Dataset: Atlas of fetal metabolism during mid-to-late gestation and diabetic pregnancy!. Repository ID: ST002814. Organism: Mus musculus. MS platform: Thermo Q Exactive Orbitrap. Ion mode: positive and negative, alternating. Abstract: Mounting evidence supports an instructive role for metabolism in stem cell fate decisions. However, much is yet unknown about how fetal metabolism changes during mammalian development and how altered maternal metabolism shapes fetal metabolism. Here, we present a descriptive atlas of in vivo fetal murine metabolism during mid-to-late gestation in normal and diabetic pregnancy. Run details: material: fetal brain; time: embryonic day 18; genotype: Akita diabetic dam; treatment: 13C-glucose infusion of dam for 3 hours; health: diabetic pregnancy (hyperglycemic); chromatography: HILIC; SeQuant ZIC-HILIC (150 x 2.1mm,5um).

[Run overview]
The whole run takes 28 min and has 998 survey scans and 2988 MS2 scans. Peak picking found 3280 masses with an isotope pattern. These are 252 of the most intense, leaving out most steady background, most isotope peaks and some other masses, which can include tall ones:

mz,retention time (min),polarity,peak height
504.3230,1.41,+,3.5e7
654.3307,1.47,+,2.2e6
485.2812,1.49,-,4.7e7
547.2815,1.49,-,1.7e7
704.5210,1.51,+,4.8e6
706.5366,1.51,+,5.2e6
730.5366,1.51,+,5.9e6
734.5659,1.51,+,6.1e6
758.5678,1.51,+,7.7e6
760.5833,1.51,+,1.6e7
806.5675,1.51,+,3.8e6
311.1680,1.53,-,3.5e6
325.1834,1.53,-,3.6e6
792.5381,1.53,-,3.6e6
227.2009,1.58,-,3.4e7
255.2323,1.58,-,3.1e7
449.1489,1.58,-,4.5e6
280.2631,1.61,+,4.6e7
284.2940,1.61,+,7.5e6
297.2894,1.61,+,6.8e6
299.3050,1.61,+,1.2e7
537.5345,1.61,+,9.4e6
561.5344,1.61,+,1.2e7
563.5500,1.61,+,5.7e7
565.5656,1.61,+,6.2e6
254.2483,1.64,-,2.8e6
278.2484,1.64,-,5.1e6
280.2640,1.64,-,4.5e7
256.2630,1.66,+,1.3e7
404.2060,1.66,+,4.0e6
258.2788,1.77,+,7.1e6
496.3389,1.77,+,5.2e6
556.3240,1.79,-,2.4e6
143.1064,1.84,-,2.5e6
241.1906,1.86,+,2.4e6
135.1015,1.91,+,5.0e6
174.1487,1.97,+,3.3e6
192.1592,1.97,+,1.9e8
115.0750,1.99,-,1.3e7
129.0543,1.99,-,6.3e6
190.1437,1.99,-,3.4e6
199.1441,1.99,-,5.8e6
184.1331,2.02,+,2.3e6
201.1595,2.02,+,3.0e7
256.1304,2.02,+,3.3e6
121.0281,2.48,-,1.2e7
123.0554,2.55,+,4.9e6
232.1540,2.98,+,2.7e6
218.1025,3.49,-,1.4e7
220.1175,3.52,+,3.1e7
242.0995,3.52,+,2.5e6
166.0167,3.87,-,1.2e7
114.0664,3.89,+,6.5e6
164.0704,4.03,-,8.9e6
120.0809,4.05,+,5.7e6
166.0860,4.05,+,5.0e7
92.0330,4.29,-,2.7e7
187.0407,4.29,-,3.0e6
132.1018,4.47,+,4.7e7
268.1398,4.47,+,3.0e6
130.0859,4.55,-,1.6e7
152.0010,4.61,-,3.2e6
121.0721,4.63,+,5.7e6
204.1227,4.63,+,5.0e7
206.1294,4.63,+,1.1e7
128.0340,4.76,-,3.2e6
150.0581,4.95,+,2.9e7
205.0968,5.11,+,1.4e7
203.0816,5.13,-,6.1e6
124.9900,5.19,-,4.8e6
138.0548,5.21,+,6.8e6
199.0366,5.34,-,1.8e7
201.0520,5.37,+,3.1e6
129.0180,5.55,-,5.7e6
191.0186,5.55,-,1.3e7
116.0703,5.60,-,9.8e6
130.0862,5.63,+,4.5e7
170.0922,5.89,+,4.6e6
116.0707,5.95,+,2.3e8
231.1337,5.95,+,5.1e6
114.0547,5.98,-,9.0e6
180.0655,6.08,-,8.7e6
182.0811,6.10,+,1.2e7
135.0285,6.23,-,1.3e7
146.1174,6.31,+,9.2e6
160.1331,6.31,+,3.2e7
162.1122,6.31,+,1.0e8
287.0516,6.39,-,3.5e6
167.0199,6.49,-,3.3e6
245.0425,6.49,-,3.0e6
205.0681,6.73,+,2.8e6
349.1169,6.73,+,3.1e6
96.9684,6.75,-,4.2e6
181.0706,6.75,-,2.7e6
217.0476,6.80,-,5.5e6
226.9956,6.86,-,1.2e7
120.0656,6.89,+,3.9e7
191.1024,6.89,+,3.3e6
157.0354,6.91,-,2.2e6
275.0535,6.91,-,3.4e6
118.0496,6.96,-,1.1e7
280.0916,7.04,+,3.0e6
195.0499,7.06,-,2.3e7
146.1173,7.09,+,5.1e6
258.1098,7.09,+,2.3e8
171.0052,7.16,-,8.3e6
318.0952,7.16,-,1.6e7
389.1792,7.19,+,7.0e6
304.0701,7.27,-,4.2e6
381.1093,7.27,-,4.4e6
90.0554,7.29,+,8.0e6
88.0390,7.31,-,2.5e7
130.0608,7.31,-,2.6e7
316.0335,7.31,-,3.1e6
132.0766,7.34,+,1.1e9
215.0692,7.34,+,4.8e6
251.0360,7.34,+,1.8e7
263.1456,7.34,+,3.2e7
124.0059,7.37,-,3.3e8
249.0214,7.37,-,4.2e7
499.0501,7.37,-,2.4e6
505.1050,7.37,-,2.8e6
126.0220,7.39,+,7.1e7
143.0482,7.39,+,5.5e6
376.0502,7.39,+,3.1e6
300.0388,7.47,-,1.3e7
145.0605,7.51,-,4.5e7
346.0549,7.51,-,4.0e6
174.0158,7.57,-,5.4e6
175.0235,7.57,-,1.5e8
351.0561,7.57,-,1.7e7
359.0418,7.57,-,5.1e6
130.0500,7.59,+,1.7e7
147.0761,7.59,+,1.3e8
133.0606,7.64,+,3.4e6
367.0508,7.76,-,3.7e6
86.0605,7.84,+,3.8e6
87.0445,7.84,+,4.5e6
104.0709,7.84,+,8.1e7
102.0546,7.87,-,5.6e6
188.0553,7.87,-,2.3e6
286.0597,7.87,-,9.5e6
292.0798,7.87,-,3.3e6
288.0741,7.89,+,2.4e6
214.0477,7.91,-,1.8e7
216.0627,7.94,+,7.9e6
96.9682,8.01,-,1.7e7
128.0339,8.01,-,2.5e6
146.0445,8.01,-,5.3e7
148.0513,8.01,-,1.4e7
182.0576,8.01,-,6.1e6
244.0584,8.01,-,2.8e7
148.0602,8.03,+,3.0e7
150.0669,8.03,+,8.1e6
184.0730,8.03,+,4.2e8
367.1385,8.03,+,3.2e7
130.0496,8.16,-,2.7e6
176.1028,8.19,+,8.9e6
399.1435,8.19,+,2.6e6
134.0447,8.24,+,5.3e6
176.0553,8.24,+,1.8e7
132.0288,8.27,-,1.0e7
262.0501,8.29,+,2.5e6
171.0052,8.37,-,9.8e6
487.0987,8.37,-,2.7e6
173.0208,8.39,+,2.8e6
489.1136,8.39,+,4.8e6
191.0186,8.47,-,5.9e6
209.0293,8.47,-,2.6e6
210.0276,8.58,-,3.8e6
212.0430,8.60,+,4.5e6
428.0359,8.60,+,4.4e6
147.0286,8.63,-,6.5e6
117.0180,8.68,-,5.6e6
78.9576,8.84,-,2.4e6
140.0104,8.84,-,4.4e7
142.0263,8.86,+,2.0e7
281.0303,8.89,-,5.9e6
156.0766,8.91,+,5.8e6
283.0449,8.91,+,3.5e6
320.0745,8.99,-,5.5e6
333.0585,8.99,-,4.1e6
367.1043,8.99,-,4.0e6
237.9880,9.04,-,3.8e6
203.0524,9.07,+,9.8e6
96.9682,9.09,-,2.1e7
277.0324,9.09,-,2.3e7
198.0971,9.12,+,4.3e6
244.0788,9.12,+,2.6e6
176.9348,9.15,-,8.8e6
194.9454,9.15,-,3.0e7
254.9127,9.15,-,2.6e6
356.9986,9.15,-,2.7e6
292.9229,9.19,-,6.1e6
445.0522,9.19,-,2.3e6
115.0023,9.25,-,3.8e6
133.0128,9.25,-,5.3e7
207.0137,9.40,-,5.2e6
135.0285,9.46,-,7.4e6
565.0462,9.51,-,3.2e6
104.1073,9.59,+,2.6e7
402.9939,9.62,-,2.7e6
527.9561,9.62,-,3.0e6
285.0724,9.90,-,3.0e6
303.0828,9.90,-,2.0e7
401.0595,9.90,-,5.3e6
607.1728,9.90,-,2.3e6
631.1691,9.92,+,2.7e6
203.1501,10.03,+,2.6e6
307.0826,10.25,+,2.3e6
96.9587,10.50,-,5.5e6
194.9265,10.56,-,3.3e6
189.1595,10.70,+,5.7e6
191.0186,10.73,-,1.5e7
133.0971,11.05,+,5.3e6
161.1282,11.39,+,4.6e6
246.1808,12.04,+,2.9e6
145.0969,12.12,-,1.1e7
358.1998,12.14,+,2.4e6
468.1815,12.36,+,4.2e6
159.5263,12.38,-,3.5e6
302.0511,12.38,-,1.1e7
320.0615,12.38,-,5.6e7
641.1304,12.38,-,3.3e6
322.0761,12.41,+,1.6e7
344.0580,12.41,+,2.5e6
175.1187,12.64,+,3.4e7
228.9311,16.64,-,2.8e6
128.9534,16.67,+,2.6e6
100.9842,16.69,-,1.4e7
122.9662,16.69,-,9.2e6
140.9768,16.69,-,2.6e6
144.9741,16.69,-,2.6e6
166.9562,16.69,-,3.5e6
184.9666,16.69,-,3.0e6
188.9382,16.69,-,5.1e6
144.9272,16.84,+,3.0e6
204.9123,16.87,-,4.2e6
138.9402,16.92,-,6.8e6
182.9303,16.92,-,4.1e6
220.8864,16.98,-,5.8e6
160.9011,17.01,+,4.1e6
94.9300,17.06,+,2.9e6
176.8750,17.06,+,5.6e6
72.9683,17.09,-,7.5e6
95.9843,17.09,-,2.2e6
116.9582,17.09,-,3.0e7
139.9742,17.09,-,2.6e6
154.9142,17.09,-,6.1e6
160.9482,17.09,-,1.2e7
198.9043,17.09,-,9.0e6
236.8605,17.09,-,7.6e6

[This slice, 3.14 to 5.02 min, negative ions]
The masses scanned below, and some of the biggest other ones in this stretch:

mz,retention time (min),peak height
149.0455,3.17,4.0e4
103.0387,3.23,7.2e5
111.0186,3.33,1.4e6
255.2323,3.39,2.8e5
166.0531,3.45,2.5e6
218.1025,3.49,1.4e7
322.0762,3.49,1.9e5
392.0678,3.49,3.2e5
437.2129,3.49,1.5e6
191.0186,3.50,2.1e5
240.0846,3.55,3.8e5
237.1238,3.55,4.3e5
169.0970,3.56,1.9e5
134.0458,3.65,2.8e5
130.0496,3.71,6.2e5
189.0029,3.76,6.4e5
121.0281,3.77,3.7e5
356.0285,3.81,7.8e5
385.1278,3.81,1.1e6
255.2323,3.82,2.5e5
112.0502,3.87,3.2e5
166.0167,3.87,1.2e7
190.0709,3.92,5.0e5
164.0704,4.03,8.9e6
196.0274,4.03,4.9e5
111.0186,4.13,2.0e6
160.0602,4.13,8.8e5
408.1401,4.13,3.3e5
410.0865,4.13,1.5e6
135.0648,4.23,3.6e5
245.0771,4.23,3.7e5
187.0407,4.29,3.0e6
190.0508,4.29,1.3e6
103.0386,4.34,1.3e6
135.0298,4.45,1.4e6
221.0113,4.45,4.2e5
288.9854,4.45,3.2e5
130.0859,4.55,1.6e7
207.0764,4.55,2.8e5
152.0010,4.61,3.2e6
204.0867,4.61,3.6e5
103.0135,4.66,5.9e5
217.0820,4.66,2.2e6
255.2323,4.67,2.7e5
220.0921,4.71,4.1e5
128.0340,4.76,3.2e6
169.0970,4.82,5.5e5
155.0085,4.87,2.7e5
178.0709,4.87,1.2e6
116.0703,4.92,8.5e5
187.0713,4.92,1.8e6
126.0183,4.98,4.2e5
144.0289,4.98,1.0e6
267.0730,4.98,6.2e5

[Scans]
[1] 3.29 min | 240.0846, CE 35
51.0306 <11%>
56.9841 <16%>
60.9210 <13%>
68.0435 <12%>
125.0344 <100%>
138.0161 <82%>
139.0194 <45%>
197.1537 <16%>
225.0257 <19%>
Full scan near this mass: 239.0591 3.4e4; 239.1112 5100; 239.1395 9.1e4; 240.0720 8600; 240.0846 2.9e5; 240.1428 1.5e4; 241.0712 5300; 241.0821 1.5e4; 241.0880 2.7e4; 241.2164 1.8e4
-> Composition C9H15NNaO5-; not identified further. This ion alone may not settle the call.

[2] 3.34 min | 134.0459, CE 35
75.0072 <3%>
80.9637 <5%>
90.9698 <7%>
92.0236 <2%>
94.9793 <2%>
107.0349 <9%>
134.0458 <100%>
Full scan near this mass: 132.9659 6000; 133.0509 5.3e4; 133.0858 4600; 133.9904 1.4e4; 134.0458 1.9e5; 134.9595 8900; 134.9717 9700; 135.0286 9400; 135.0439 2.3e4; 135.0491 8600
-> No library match. No confident formula. Neutral losses: HCN to 107.0349. By mass alone: 107.0349 C3H7O4-.

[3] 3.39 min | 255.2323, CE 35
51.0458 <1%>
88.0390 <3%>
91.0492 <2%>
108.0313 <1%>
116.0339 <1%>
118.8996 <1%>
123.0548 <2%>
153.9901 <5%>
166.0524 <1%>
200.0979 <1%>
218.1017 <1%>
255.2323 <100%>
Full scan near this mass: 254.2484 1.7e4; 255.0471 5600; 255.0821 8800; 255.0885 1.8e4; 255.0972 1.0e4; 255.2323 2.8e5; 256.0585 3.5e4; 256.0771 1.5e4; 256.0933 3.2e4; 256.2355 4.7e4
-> Ion formula probably C16H31O2-.

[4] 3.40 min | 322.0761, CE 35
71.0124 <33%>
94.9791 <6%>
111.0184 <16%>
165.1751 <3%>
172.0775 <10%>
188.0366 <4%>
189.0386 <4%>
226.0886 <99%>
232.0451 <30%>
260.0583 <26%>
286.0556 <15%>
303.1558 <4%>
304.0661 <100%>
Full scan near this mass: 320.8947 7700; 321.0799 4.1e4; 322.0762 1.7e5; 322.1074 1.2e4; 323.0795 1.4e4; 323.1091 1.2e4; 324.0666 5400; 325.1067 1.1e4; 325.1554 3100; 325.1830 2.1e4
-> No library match. No confident formula. Neutral losses: H2O to 304.0661, 2 H2O to 286.0556.

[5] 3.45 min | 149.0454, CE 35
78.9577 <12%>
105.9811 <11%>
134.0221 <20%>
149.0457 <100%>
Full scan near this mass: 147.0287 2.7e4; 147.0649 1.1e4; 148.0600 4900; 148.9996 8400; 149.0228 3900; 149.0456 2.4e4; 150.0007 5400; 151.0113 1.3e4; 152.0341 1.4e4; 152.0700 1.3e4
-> Ion formula probably C5H9O5-.

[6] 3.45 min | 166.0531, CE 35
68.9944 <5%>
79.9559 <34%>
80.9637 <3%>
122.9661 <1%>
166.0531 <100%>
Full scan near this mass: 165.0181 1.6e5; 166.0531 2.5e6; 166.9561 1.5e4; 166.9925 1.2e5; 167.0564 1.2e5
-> Reads as inorganic or metal-containing ion. A better scan would help confirm this.

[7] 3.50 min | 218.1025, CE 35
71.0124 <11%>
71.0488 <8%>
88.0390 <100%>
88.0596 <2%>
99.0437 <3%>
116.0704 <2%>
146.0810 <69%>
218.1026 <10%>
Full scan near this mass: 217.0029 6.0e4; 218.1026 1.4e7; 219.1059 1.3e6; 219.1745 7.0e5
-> C9H17NO5, seen as [M-H]-; assigned to pantothenic acid, CC(C)(CO)C(O)C(=O)NCCC(=O)O.

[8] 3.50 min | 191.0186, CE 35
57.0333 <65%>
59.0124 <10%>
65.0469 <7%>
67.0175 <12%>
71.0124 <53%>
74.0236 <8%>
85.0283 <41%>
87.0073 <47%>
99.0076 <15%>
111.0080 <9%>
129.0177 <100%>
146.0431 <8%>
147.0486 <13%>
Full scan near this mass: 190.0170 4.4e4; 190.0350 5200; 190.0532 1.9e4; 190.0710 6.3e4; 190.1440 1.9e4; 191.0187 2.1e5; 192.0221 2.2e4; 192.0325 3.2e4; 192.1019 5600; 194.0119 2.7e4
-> Composition C6H7O7-; not identified further.

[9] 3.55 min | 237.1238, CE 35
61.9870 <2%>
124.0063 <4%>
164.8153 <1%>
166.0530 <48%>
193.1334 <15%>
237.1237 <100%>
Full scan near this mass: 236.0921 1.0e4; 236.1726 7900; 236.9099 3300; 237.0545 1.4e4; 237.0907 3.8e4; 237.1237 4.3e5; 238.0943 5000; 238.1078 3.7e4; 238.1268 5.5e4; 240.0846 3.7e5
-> Ion formula probably C12H17N2O3-. A better scan would help confirm this.

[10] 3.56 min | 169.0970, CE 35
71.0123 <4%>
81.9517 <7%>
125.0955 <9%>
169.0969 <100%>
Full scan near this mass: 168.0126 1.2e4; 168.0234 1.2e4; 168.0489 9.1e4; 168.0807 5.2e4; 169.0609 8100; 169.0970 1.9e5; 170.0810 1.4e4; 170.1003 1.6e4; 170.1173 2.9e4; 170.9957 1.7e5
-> Ion formula probably C8H13N2O2-. This spectrum alone may not be enough to confirm it.

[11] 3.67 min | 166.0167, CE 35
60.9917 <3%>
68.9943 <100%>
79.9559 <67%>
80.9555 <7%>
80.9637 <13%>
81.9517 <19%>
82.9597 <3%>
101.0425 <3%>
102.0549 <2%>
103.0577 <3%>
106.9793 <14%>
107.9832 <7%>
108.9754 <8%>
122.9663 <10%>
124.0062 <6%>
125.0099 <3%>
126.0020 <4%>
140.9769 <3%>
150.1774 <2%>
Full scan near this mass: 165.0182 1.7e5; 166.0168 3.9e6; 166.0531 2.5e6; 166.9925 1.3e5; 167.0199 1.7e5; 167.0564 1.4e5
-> Reads as inorganic or metal-containing ion.

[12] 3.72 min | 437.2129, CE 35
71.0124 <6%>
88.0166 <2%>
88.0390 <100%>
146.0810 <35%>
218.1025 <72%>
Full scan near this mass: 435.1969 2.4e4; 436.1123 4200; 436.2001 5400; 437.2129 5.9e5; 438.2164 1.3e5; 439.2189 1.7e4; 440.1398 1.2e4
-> This mass peaks at the same time as that of scan 7, and the two masses fit one molecule, C9H17NO5, as [M-H]- there and [2M-H]- here. So this ion is probably C18H33N2O10-.

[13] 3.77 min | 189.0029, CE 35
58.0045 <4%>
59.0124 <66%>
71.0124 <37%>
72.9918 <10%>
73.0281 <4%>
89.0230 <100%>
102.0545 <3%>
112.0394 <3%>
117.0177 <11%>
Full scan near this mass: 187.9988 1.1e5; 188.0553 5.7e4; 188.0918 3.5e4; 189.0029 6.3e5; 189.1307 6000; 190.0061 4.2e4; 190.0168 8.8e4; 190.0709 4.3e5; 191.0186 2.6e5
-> Ion formula probably C6H5O7-. A better scan would help confirm this.

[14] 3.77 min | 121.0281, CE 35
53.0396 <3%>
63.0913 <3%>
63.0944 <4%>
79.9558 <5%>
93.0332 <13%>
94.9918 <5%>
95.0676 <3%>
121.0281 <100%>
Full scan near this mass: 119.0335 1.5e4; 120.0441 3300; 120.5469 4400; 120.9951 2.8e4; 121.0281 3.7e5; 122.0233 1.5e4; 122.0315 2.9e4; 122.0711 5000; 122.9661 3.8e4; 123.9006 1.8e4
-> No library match. No confident formula. Neutral losses: CO to 93.0332. By mass alone: 53.0396 C4H5-.

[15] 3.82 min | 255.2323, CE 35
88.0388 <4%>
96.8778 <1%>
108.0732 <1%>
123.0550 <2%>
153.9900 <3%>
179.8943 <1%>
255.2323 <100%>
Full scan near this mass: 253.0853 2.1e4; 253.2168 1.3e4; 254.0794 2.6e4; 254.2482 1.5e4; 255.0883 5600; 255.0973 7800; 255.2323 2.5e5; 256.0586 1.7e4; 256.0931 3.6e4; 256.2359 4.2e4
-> Likely formula C16H32O2 ([M-H]-, ion C16H31O2-).

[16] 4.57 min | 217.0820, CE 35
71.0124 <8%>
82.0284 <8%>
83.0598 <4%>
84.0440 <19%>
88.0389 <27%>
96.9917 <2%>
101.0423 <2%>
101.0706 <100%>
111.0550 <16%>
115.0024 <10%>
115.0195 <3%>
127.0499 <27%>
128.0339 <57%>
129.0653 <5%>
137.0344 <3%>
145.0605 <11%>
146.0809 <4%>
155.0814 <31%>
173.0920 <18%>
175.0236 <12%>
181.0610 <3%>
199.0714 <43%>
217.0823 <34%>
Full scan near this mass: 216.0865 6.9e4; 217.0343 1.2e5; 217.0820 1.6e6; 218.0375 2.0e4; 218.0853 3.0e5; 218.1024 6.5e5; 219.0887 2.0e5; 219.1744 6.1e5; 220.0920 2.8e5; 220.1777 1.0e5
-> Ion formula probably C8H13N2O5-. This spectrum alone may not be enough to confirm it.

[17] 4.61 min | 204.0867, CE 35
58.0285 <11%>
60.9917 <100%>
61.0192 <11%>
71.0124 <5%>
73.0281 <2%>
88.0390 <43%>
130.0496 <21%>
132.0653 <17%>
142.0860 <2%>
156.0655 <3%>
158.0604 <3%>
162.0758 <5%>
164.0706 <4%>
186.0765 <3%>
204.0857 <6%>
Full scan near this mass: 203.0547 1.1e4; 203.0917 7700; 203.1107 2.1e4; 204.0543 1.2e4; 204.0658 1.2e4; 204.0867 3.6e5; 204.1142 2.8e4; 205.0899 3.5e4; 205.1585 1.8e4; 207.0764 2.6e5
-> Ion formula probably C8H14NO5-. This spectrum alone may not be enough to confirm it.

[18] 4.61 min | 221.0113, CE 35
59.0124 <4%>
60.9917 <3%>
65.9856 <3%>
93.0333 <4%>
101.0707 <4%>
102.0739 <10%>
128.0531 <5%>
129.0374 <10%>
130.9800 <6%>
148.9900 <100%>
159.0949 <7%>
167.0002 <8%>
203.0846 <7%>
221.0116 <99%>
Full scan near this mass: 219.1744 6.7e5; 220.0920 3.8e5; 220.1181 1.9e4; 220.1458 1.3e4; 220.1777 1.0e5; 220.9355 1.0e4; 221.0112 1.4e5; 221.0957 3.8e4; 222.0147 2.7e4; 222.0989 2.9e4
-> Reads as metal adduct ion.

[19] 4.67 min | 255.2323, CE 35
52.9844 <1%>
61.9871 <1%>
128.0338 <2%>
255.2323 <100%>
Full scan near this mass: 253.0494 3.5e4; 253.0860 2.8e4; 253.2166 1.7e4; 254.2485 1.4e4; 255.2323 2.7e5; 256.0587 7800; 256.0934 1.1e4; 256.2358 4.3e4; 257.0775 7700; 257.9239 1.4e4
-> Composition C16H31O2-; not identified further.

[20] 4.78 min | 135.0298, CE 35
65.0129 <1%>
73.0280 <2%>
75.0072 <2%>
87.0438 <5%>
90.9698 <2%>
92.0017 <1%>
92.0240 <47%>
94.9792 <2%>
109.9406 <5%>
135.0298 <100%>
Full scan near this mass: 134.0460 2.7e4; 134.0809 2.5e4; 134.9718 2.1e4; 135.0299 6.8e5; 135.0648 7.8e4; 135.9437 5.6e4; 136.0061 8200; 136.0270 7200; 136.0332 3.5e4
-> Composition C4H7O5-; not identified further. This ion alone may not settle the call.

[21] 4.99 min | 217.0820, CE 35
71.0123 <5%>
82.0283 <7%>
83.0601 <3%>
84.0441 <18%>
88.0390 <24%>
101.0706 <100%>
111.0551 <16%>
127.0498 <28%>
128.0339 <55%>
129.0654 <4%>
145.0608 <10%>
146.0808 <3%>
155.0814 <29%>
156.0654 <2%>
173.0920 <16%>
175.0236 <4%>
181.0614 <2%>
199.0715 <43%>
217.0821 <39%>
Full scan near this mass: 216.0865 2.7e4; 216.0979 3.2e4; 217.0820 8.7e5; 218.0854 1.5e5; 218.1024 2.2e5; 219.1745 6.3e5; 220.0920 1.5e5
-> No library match. No confident formula. Neutral losses: H2O to 199.0715, CO2 to 173.0920, C5H7NO3 to 88.0390.

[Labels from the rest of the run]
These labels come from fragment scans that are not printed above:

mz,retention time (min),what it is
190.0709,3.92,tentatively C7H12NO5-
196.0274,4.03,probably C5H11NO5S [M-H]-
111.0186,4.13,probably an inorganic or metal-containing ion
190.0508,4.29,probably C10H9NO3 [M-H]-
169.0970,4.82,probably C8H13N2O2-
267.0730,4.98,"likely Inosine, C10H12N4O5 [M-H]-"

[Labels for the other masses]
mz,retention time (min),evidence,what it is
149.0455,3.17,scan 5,tentatively C5H9O5-
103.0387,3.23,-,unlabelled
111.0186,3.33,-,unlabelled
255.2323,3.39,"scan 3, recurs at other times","tentatively C16H31O2- (perhaps background, or a peak's tail)"
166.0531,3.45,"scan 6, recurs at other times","probably an inorganic or metal-containing ion (perhaps background, or a peak's tail)"
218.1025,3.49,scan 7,"likely pantothenic acid, C9H17NO5 [M-H]-"
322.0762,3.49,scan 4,unlabelled
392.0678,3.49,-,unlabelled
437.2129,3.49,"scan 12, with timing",probably [2M-H]- of the molecule that gives 218.1025 (likely pantothenic acid)
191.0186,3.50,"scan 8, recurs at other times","probably C6H7O7- (perhaps background, or a peak's tail)"
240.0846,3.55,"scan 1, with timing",probably [M+Na-2H]- of the molecule that gives 218.1025 (likely pantothenic acid)
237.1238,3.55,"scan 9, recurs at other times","tentatively C12H17N2O3- (perhaps background, or a peak's tail)"
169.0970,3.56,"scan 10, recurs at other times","tentatively C8H13N2O2- (perhaps background, or a peak's tail)"
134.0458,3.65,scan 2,unlabelled
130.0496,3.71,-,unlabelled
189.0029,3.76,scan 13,tentatively C6H5O7-
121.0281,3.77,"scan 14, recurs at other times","unlabelled (perhaps background, or a peak's tail)"
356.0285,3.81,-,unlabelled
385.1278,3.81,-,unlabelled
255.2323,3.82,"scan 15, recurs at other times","probably C16H32O2 [M-H]- (perhaps background, or a peak's tail)"
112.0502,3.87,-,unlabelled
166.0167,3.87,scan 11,probably an inorganic or metal-containing ion
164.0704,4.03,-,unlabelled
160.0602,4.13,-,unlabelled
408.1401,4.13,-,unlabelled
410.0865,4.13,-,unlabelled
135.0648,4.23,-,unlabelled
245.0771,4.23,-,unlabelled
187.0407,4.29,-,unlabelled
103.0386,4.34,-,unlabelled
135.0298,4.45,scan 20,probably C4H7O5-
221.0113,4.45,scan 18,probably a metal adduct ion
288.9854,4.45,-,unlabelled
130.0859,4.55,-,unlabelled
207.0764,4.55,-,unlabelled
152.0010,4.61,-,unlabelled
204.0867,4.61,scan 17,tentatively C8H14NO5-
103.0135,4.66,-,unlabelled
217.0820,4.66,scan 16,tentatively C8H13N2O5-
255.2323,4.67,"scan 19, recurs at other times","probably C16H31O2- (perhaps background, or a peak's tail)"
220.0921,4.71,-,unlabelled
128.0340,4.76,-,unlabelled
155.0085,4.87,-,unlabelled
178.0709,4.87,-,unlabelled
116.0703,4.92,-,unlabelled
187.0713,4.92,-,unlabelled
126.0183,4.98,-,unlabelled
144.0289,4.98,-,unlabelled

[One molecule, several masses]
- At 3.49 min, 3 masses probably come from one molecule, likely pantothenic acid (C9H17NO5): 218.1025 [M-H]-, 240.0846 [M+Na-2H]- and 437.2129 [2M-H]-.